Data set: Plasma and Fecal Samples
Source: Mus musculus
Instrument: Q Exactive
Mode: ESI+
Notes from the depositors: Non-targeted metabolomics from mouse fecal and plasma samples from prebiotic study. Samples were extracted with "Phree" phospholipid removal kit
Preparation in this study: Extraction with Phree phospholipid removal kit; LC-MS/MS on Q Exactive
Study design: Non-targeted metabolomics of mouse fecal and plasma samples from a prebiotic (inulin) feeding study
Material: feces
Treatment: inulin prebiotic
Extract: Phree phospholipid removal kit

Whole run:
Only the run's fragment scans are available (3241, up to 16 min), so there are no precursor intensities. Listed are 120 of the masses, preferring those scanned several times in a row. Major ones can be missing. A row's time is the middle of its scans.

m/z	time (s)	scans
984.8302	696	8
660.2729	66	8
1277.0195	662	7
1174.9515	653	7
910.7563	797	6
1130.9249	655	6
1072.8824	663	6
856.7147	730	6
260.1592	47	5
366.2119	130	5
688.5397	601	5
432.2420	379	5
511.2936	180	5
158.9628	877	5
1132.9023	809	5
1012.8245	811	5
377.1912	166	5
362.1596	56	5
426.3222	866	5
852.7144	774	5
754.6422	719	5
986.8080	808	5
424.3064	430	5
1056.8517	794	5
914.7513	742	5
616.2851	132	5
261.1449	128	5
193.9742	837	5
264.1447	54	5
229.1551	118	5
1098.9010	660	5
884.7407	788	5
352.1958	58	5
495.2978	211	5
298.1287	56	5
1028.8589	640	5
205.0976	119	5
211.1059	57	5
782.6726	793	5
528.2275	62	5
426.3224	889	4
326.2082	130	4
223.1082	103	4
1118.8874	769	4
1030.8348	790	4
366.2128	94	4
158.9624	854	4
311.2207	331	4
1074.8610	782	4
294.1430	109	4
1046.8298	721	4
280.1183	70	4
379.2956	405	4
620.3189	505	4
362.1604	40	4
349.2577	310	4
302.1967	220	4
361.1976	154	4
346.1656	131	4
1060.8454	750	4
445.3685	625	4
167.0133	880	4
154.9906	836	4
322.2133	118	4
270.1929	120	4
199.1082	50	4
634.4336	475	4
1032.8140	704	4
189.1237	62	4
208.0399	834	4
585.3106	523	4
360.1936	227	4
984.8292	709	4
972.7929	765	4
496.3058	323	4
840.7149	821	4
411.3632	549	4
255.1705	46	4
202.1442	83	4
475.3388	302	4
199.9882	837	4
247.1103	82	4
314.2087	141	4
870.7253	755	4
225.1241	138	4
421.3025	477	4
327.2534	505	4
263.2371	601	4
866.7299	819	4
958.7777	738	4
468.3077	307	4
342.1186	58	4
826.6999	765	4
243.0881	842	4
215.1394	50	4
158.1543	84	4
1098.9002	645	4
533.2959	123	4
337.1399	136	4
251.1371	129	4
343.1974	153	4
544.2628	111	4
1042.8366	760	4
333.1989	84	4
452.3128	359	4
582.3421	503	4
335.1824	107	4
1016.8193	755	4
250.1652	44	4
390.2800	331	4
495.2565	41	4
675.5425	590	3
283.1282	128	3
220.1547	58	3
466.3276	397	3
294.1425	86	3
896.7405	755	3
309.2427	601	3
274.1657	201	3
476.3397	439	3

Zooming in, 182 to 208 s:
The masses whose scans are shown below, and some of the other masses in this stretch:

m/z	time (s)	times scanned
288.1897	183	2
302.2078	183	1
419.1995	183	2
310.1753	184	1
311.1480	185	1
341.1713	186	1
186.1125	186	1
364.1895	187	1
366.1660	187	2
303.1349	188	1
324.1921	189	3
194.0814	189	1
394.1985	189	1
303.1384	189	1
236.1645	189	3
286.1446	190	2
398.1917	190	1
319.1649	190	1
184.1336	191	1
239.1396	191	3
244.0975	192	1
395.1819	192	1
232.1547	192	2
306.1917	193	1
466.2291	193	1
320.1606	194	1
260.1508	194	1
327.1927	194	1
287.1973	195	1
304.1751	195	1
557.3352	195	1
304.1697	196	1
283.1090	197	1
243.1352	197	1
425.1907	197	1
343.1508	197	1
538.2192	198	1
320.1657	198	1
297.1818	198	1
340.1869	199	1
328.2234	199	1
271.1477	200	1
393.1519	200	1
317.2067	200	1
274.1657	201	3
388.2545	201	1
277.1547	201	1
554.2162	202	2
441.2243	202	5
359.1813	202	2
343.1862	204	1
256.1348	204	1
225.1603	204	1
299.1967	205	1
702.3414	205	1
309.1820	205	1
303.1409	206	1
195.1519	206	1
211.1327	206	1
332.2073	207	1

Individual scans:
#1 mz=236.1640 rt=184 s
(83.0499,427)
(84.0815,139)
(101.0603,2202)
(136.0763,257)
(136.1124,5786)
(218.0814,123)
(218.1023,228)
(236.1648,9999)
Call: The ion is C14H22NO2+.
Assigned peaks: 83.0499 C5H7O+ | 101.0603 C5H9O2+ | 136.0763 C8H10NO+ | 136.1124 C9H14N+ | 236.1648 precursor

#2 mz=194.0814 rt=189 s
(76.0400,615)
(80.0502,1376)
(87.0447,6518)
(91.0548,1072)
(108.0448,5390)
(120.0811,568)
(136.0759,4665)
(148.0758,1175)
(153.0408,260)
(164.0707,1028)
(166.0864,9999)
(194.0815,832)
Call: Ion C10H12NO3+, likely [M+H]+ of C10H11NO3; structure open.
Assigned peaks: 76.0400 C2H6NO2+ | 80.0502 C5H6N+ | 87.0447 C4H7O2+ | 91.0548 C7H7+ | 108.0448 C6H6NO+ (loss of C4H6O2) | 120.0811 C8H10N+ (loss of C2H2O3) | 136.0759 C8H10NO+ (loss of C2H2O2) | 148.0758 C9H10NO+ (loss of CH2O2) | 164.0707 C9H10NO2+ (loss of CH2O) | 166.0864 C9H12NO2+ (loss of CO) | 194.0815 precursor
Ranked candidates for C10H11NO3 [M+H]+: Phenylacetylglycine, O=C(O)CNC(=O)Cc1ccccc1 0.27 | not listed 0.73

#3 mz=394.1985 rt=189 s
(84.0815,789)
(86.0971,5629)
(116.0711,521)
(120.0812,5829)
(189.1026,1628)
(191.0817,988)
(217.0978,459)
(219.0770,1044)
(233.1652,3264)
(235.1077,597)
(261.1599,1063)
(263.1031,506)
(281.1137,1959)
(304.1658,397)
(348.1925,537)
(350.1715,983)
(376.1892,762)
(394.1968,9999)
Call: Ion C19H28N3O6+, likely [M+H]+ of C19H27N3O6; structure open.
Assigned peaks: 84.0815 C5H10N+ | 86.0971 C5H12N+ | 116.0711 C5H10NO2+ | 120.0812 C8H10N+ | 189.1026 C11H13N2O+ | 191.0817 C10H11N2O2+ | 217.0978 C12H13N2O2+ | 219.0770 C11H11N2O3+ | 233.1652 C14H21N2O+ | 235.1077 C12H15N2O3+ | 261.1599 C15H21N2O2+ | 263.1031 C13H15N2O4+ | 281.1137 C13H17N2O5+ | 304.1658 C16H22N3O3+ (loss of C3H6O3) | 348.1925 C18H26N3O4+ (loss of CH2O2) | 350.1715 C17H24N3O5+ (loss of C2H4O) | 376.1892 C19H26N3O5+ (loss of H2O) | 394.1968 precursor
Ranked candidates for C19H27N3O6 [M+H]+: Ile-Phe-Asp, CCC(C)C(N)C(=O)NC(Cc1ccccc1)C(=O)NC(CC(=O)O)C(=O)O 0.51 | Leu-Phe-Asp, CC(C)CC(N)C(=O)NC(Cc1ccccc1)C(=O)NC(CC(=O)O)C(=O)O 0.09 | not listed 0.40

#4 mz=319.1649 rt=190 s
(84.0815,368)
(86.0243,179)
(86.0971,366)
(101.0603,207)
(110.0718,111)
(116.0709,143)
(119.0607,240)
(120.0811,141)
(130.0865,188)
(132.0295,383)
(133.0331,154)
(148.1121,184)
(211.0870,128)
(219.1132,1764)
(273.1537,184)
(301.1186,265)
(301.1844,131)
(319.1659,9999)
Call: Formula candidates: C17H23N2O4+, score 0.81. If right, neutral C17H22N2O4, [M+H]+. If C17H23N2O4+: assigned product ions: 219.1132 C12H15N2O2+, 148.1121 C10H14N+, 132.0295 C4H6NO4+, 130.0865 C6H12NO2+, 120.0811 C8H10N+, 119.0607 C7H7N2+, 116.0709 C5H10NO2+, 101.0603 C5H9O2+, 86.0971 C5H12N+, 86.0243 C3H4NO2+, 84.0815 C5H10N+.

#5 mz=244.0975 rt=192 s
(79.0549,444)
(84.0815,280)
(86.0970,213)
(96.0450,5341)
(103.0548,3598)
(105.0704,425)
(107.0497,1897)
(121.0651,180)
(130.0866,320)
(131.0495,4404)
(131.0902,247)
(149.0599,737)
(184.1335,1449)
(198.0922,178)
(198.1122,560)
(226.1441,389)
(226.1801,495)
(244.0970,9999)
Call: The ion is C14H14NO3+.
Assigned peaks: 79.0549 C6H7+ | 96.0450 C5H6NO+ | 103.0548 C8H7+ | 105.0704 C8H9+ | 107.0497 C7H7O+ | 131.0495 C9H7O+ | 149.0599 C9H9O2+ (loss of C5H5NO) | 244.0970 precursor

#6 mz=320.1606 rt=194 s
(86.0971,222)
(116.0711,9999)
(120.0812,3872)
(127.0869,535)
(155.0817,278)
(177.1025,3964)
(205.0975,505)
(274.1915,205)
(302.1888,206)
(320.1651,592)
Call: Ion C16H22N3O4+, likely [M+H]+ of C16H21N3O4; structure open.
Assigned peaks: 116.0711 C5H10NO2+ | 120.0812 C8H10N+ | 127.0869 C6H11N2O+ | 177.1025 C10H13N2O+ | 205.0975 C11H13N2O2+
Ranked candidates for C16H21N3O4 [M+H]+: Gly-Phe-Pro, NCC(=O)NC(Cc1ccccc1)C(=O)N1CCCC1C(=O)O 0.46 | Phe-Gly-Pro, NC(Cc1ccccc1)C(=O)NCC(=O)N1CCCC1C(=O)O 0.09 | not listed 0.45

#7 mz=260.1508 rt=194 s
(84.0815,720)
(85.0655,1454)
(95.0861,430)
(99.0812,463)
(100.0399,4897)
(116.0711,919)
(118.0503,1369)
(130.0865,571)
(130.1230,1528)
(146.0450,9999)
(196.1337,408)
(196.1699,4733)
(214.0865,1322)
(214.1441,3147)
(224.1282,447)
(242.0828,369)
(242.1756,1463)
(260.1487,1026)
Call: Ion C12H22NO5+, likely [M+H]+ of C12H21NO5; structure open.
Assigned peaks: 84.0815 C5H10N+ | 85.0655 C5H9O+ | 95.0861 C7H11+ | 99.0812 C6H11O+ | 100.0399 C4H6NO2+ | 116.0711 C5H10NO2+ | 118.0503 C4H8NO3+ | 130.0865 C6H12NO2+ | 130.1230 C7H16NO+ | 146.0450 C5H8NO4+ | 196.1337 C11H18NO2+ (loss of CH2O2 + H2O) | 214.1441 C11H20NO3+ (loss of CH2O2) | 224.1282 C12H18NO3+ (loss of 2 H2O) | 260.1487 precursor
Ranked candidates for C12H21NO5 [M+H]+: CCCCCC(=O)CC(NC(C)C(=O)O)C(=O)O (in silico) 0.20 | not listed 0.80

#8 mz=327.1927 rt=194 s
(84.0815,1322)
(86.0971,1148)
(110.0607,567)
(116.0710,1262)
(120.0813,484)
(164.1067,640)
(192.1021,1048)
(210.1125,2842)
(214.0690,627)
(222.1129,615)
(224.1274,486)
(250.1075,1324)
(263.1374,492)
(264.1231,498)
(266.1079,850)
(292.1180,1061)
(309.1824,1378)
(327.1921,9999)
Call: Best ion formula, uncertain: C16H27N2O5+.
Assigned peaks: 84.0815 C5H10N+ | 86.0971 C5H12N+ | 110.0607 C6H8NO+ | 116.0710 C5H10NO2+ | 120.0813 C8H10N+ | 164.1067 C10H14NO+ | 192.1021 C11H14NO2+ | 210.1125 C11H16NO3+ | 222.1129 C12H16NO3+ | 250.1075 C13H16NO4+ | 264.1231 C14H18NO4+ | 309.1824 C16H25N2O4+ (loss of H2O) | 327.1921 precursor

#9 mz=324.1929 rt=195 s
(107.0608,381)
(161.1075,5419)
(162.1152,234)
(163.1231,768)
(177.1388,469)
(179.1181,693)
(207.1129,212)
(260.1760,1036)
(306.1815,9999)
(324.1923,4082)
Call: Best ion formula, uncertain: C16H26N3O4+. Likely class: Carboxylic acids and derivatives. This scan alone may not settle the call.
Assigned peaks: 161.1075 C10H13N2+ | 163.1231 C10H15N2+ | 177.1388 C11H17N2+ | 179.1181 C10H15N2O+ | 260.1760 C15H22N3O+ (loss of CH2O2 + H2O) | 306.1815 C16H24N3O3+ (loss of H2O) | 324.1923 precursor

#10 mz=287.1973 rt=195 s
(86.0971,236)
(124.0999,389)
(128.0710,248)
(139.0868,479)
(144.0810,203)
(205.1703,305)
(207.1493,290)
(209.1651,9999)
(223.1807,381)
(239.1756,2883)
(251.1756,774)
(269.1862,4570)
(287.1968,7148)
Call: Best ion formula, uncertain: C14H27N2O4+.
Assigned peaks: 139.0868 C7H11N2O+ | 209.1651 C12H21N2O+ (loss of C2H6O3) | 239.1756 C13H23N2O2+ (loss of CH4O2) | 251.1756 C14H23N2O2+ (loss of 2 H2O) | 269.1862 C14H25N2O3+ (loss of H2O) | 287.1968 precursor
Ranked candidates for C14H26N2O4 [M+H]+: CC(=O)NCCCCC1CC(O)C2C(O)C(O)CN2C1 0.11 | not listed 0.89

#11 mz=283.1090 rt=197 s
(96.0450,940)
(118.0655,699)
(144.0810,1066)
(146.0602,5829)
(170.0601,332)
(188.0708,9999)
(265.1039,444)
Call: The ion is C16H15N2O3+.
Assigned peaks: 96.0450 C5H6NO+ | 118.0655 C8H8N+ | 144.0810 C10H10N+ | 146.0602 C9H8NO+ | 188.0708 C11H10NO2+ (loss of C5H5NO)
Ranked candidates for C16H15N2O3 [M]+: O=C(O)C(Cc1c[nH]c2ccccc12)[n+]1cccc(O)c1 (in silico) 0.23 | not listed 0.77

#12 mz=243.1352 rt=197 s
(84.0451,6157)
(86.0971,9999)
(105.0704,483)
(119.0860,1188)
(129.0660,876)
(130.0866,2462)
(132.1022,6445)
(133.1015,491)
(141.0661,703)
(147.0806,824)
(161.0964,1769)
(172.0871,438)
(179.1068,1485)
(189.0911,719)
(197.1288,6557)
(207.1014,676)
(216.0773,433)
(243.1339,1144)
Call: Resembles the [M+H]+ spectrum of Pyroglutamylvaline (CC(C)C(NC(=O)C1CCC(=O)N1)C(=O)O, m/z 229.1183); the precursor differs by +CH2. Formula C11H18N2O4, [M+H]+. The formula is firmer than the structure.
Assigned peaks: 84.0451 C4H6NO+ | 86.0971 C5H12N+ | 119.0860 C9H11+ | 129.0660 C5H9N2O2+ | 130.0866 C6H12NO2+ | 132.1022 C6H14NO2+ | 133.1015 C10H13+ | 197.1288 C10H17N2O2+ (loss of CH2O2) | 243.1339 precursor

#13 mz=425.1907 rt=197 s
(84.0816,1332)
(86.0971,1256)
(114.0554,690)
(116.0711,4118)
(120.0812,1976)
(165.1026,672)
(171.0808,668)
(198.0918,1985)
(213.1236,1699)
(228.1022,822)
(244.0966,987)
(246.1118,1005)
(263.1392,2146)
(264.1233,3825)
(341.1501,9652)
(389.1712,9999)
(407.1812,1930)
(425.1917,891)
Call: Ion C20H29N2O8+, likely [M+H]+ of C20H28N2O8; structure open.
Assigned peaks: 84.0816 C5H10N+ | 86.0971 C5H12N+ | 114.0554 C5H8NO2+ | 116.0711 C5H10NO2+ | 120.0812 C8H10N+ | 165.1026 C9H13N2O+ | 171.0808 C12H11O+ | 198.0918 C13H12NO+ | 213.1236 C10H17N2O3+ | 228.1022 C14H14NO2+ | 244.0966 C14H14NO3+ | 246.1118 C14H16NO3+ | 263.1392 C14H19N2O3+ | 264.1233 C14H18NO4+ | 341.1501 C19H21N2O4+ | 389.1712 C20H25N2O6+ (loss of 2 H2O) | 407.1812 C20H27N2O7+ (loss of H2O) | 425.1917 precursor
Ranked candidates for C20H28N2O8 [M+H]+: O=C(CNC(Cc1ccccc1)C(=O)N1CCCC1C(=O)O)C(O)C(O)C(O)CO (in silico) 0.13 | O=C(O)C1CCCN1C(=O)C(Cc1ccccc1)NCC1(O)OC(CO)C(O)C1O (in silico) 0.04 | not listed 0.83

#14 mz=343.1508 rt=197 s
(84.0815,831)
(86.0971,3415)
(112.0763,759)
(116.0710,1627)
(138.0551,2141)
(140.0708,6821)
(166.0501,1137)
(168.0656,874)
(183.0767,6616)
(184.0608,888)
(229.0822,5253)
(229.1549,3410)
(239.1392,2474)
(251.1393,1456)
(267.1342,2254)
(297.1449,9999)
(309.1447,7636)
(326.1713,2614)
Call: Best ion formula, uncertain: C15H23N2O7+. Another ion of the same compound would help confirm this.
Assigned peaks: 84.0815 C5H10N+ | 86.0971 C5H12N+ | 112.0763 C6H10NO+ | 116.0710 C5H10NO2+ | 138.0551 C7H8NO2+ | 140.0708 C7H10NO2+ | 166.0501 C8H8NO3+ | 168.0656 C8H10NO3+ | 183.0767 C8H11N2O3+ | 184.0608 C8H10NO4+ | 229.0822 C9H13N2O5+ | 229.1549 C11H21N2O3+ | 239.1392 C12H19N2O3+ | 251.1393 C13H19N2O3+ (loss of C2H4O4) | 267.1342 C13H19N2O4+ (loss of C2H4O3) | 297.1449 C14H21N2O5+ (loss of CH2O2)

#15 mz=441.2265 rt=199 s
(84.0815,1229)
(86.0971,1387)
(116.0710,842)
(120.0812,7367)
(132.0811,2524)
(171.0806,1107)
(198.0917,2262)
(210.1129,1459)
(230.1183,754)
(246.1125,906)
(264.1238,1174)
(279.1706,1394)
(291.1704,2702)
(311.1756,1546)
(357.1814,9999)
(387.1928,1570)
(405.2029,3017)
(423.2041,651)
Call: Small ions: 132.0811 C9H10N+, 120.0812 C8H10N+, 116.0710 C5H10NO2+, 86.0971 C5H12N+, 84.0815 C5H10N+. Possible markers: 120.0812 (phenylalanine immonium).

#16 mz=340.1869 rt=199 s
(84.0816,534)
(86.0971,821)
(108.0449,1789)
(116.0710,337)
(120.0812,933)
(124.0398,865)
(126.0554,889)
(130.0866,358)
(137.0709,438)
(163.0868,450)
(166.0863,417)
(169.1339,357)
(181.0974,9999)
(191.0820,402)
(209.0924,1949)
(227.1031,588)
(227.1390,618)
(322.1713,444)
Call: Ion C16H26N3O5+, likely [M+H]+ of C16H25N3O5; structure open. Likely class: Carboxylic acids and derivatives.
Assigned peaks: 84.0816 C5H10N+ | 86.0971 C5H12N+ | 108.0449 C6H6NO+ | 120.0812 C8H10N+ | 124.0398 C6H6NO2+ | 126.0554 C6H8NO2+ | 137.0709 C7H9N2O+ | 163.0868 C9H11N2O+ | 166.0863 C9H12NO2+ | 181.0974 C9H13N2O2+ | 191.0820 C10H11N2O2+ | 209.0924 C10H13N2O3+ | 227.1031 C10H15N2O4+ | 227.1390 C11H19N2O3+

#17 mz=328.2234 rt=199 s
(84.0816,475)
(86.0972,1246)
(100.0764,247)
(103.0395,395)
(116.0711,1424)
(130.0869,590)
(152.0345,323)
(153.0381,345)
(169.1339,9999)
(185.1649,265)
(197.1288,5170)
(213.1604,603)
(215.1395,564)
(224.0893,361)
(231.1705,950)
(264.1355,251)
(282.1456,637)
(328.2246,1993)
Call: Ion C16H30N3O4+, likely [M+H]+ of C16H29N3O4; structure open.
Assigned peaks: 84.0816 C5H10N+ | 86.0972 C5H12N+ | 116.0711 C5H10NO2+ | 130.0869 C6H12NO2+ | 169.1339 C9H17N2O+ | 197.1288 C10H17N2O2+ | 213.1604 C11H21N2O2+ | 215.1395 C10H19N2O3+ | 231.1705 C11H23N2O3+ (loss of C5H7NO) | 328.2246 precursor

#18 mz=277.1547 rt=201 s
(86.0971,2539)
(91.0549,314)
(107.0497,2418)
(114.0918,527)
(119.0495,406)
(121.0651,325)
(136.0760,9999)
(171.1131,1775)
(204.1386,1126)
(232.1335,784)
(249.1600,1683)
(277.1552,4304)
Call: Neutral formula C15H20N2O3 ([M+H]+); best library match Cyclo(Tyr-Leu), SMILES C(c1ccc(O)cc1)C1NC(=O)C(CC(C)C)NC1=O. Isomers are not excluded.
Assigned peaks: 86.0971 C5H12N+ | 91.0549 C7H7+ | 107.0497 C7H7O+ | 114.0918 C6H12NO+ | 119.0495 C8H7O+ | 121.0651 C8H9O+ | 136.0760 C8H10NO+ | 171.1131 C8H15N2O2+ | 204.1386 C13H18NO+ (loss of C2H3NO2) | 232.1335 C14H18NO2+ (loss of CH3NO) | 249.1600 C14H21N2O2+ (loss of CO) | 277.1552 precursor

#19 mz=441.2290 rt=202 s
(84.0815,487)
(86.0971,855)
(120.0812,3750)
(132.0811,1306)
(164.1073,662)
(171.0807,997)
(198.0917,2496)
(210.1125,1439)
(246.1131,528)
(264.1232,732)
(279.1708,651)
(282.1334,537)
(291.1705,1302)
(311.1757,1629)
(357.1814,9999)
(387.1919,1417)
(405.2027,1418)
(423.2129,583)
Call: Small ions: 164.1073 C10H14NO+, 132.0811 C9H10N+, 120.0812 C8H10N+, 86.0971 C5H12N+. Possible markers: 120.0812 (phenylalanine immonium).

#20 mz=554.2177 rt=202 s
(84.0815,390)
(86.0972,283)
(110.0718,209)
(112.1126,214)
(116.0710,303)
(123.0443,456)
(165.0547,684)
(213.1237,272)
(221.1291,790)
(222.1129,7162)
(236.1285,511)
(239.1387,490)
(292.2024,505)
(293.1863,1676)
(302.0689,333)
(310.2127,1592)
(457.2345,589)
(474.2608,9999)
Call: Ion C25H36N3O9S+, likely [M+H]+ of C25H35N3O9S; structure open.
Assigned peaks: 123.0443 C7H7O2+ | 165.0547 C9H9O3+ | 221.1291 C12H17N2O2+ | 222.1129 C12H16NO3+ | 236.1285 C13H18NO3+ | 239.1387 C12H19N2O3+ | 292.2024 C16H26N3O2+ | 293.1863 C16H25N2O3+ | 310.2127 C16H28N3O3+ | 457.2345 C25H33N2O6+ (loss of H3NO3S) | 474.2608 C25H36N3O6+ (loss of SO3)

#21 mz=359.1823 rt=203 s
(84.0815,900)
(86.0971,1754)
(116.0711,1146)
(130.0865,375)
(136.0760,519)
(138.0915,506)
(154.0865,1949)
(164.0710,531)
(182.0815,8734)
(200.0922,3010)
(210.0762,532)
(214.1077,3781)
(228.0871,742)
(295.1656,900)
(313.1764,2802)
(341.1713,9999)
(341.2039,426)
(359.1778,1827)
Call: Best ion formula, uncertain: C16H27N2O7+.
Assigned peaks: 84.0815 C5H10N+ | 86.0971 C5H12N+ | 116.0711 C5H10NO2+ | 136.0760 C8H10NO+ | 138.0915 C8H12NO+ | 154.0865 C8H12NO2+ | 164.0710 C9H10NO2+ | 182.0815 C9H12NO3+ | 200.0922 C9H14NO4+ | 210.0762 C10H12NO4+ | 214.1077 C10H16NO4+ | 228.0871 C10H14NO5+ | 295.1656 C15H23N2O4+ (loss of CH2O2 + H2O) | 313.1764 C15H25N2O5+ (loss of CH2O2) | 341.1713 C16H25N2O6+ (loss of H2O) | 359.1778 precursor

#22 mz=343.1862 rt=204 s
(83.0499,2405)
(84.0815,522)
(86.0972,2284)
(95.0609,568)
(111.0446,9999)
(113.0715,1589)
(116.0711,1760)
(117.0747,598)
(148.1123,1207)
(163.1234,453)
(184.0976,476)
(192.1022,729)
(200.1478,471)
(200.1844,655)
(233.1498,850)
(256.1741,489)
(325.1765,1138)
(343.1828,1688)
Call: Ion C16H27N2O6+, likely [M+H]+ of C16H26N2O6; structure open. Likely class: Carboxylic acids and derivatives.
Assigned peaks: 83.0499 C5H7O+ | 84.0815 C5H10N+ | 86.0972 C5H12N+ | 95.0609 C5H7N2+ | 111.0446 C6H7O2+ | 113.0715 C5H9N2O+ | 116.0711 C5H10NO2+ | 148.1123 C10H14N+ | 163.1234 C10H15N2+ | 184.0976 C9H14NO3+ | 192.1022 C11H14NO2+ | 233.1498 C10H21N2O4+ | 325.1765 C16H25N2O5+ (loss of H2O)

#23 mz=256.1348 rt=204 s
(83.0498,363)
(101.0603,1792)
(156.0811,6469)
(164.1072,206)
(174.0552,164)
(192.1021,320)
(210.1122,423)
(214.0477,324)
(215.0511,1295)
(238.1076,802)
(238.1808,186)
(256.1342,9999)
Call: Ion C16H18NO2+, likely [M]+ of C16H18NO2; structure open.
Assigned peaks: 83.0498 C5H7O+ | 101.0603 C5H9O2+ | 156.0811 C11H10N+ | 192.1021 C11H14NO2+ (loss of C5H4) | 256.1342 precursor
Ranked candidates for C16H18NO2 [M]+: O=C(O)CCCC[n+]1ccc(-c2ccccc2)cc1 (in silico) 0.17 | not listed 0.83

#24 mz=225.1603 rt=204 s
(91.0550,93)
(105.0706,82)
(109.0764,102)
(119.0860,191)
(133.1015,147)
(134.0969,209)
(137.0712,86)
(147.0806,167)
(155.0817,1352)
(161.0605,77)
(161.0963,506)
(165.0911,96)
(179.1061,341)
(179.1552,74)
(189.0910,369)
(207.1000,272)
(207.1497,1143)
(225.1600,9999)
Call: Best ion formula, uncertain: C12H21N2O2+.
Assigned peaks: 91.0550 C7H7+ | 105.0706 C8H9+ | 109.0764 C6H9N2+ | 119.0860 C9H11+ | 133.1015 C10H13+ (loss of C2H8N2O2) | 134.0969 C9H12N+ (loss of C3H9NO2) | 137.0712 C7H9N2O+ (loss of C5H12O) | 147.0806 C10H11O+ | 155.0817 C7H11N2O2+ (loss of C5H10) | 161.0963 C11H13O+ | 165.0911 C10H13O2+ (loss of C2H8N2) | 179.1061 C11H15O2+ (loss of CH6N2) | 179.1552 C11H19N2+ (loss of CH2O2) | 207.1497 C12H19N2O+ (loss of H2O) | 225.1600 precursor

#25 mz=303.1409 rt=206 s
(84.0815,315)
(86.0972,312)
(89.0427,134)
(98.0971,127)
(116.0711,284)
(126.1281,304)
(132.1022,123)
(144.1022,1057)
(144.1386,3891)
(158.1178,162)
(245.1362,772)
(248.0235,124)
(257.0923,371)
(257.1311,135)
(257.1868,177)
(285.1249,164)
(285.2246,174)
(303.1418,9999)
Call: Small ions: 86.0972 C5H12N+, 84.0815 C5H10N+.

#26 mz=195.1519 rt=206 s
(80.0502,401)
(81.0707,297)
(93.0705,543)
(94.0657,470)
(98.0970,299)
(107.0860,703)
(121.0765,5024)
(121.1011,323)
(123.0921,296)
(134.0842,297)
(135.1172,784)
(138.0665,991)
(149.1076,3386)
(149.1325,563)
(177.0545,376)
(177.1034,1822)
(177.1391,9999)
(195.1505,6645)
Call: Unassigned.

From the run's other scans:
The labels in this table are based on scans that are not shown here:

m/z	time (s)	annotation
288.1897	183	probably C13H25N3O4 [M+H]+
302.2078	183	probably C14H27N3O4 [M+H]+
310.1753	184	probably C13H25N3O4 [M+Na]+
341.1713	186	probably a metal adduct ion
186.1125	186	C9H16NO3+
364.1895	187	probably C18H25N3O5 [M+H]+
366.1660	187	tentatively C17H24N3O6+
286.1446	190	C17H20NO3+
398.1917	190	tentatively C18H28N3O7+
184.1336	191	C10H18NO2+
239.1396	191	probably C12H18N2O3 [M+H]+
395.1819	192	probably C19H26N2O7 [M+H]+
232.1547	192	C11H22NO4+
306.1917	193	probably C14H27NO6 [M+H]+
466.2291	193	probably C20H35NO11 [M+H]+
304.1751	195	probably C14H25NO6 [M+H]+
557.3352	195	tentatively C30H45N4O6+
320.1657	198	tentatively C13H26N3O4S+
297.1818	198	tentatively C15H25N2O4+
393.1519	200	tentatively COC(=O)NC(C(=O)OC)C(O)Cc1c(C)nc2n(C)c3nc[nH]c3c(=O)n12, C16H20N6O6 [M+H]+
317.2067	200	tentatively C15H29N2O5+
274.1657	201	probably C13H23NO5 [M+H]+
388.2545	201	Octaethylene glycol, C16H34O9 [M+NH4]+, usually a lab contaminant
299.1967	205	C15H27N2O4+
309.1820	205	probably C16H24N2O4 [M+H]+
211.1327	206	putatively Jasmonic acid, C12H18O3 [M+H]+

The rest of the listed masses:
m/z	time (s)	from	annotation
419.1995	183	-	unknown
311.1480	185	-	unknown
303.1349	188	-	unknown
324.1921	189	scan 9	tentatively C16H26N3O4+
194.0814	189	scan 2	probably C10H11NO3 [M+H]+
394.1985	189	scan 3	probably C19H27N3O6 [M+H]+
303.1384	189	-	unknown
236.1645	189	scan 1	C14H22NO2+
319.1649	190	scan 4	unknown
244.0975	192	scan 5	C14H14NO3+
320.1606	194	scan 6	probably C16H21N3O4 [M+H]+
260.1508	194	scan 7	probably C12H21NO5 [M+H]+
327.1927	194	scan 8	tentatively C16H27N2O5+
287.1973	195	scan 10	tentatively C14H27N2O4+
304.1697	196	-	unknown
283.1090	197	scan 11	C16H15N2O3+
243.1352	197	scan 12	probably C11H18N2O4 [M+H]+
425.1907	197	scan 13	probably C20H28N2O8 [M+H]+
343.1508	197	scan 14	tentatively C15H23N2O7+
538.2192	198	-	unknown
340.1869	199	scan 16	probably C16H25N3O5 [M+H]+
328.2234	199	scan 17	probably C16H29N3O4 [M+H]+
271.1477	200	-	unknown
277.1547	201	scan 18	putatively Cyclo(Tyr-Leu) or an isomer, C15H20N2O3 [M+H]+
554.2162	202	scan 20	probably C25H35N3O9S [M+H]+
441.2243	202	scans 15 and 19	unknown
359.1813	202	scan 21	tentatively C16H27N2O7+
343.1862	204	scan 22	probably C16H26N2O6 [M+H]+
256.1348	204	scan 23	probably C16H18NO2 [M]+
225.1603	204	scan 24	tentatively C12H21N2O2+
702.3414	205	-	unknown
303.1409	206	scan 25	unknown
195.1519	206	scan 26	unknown
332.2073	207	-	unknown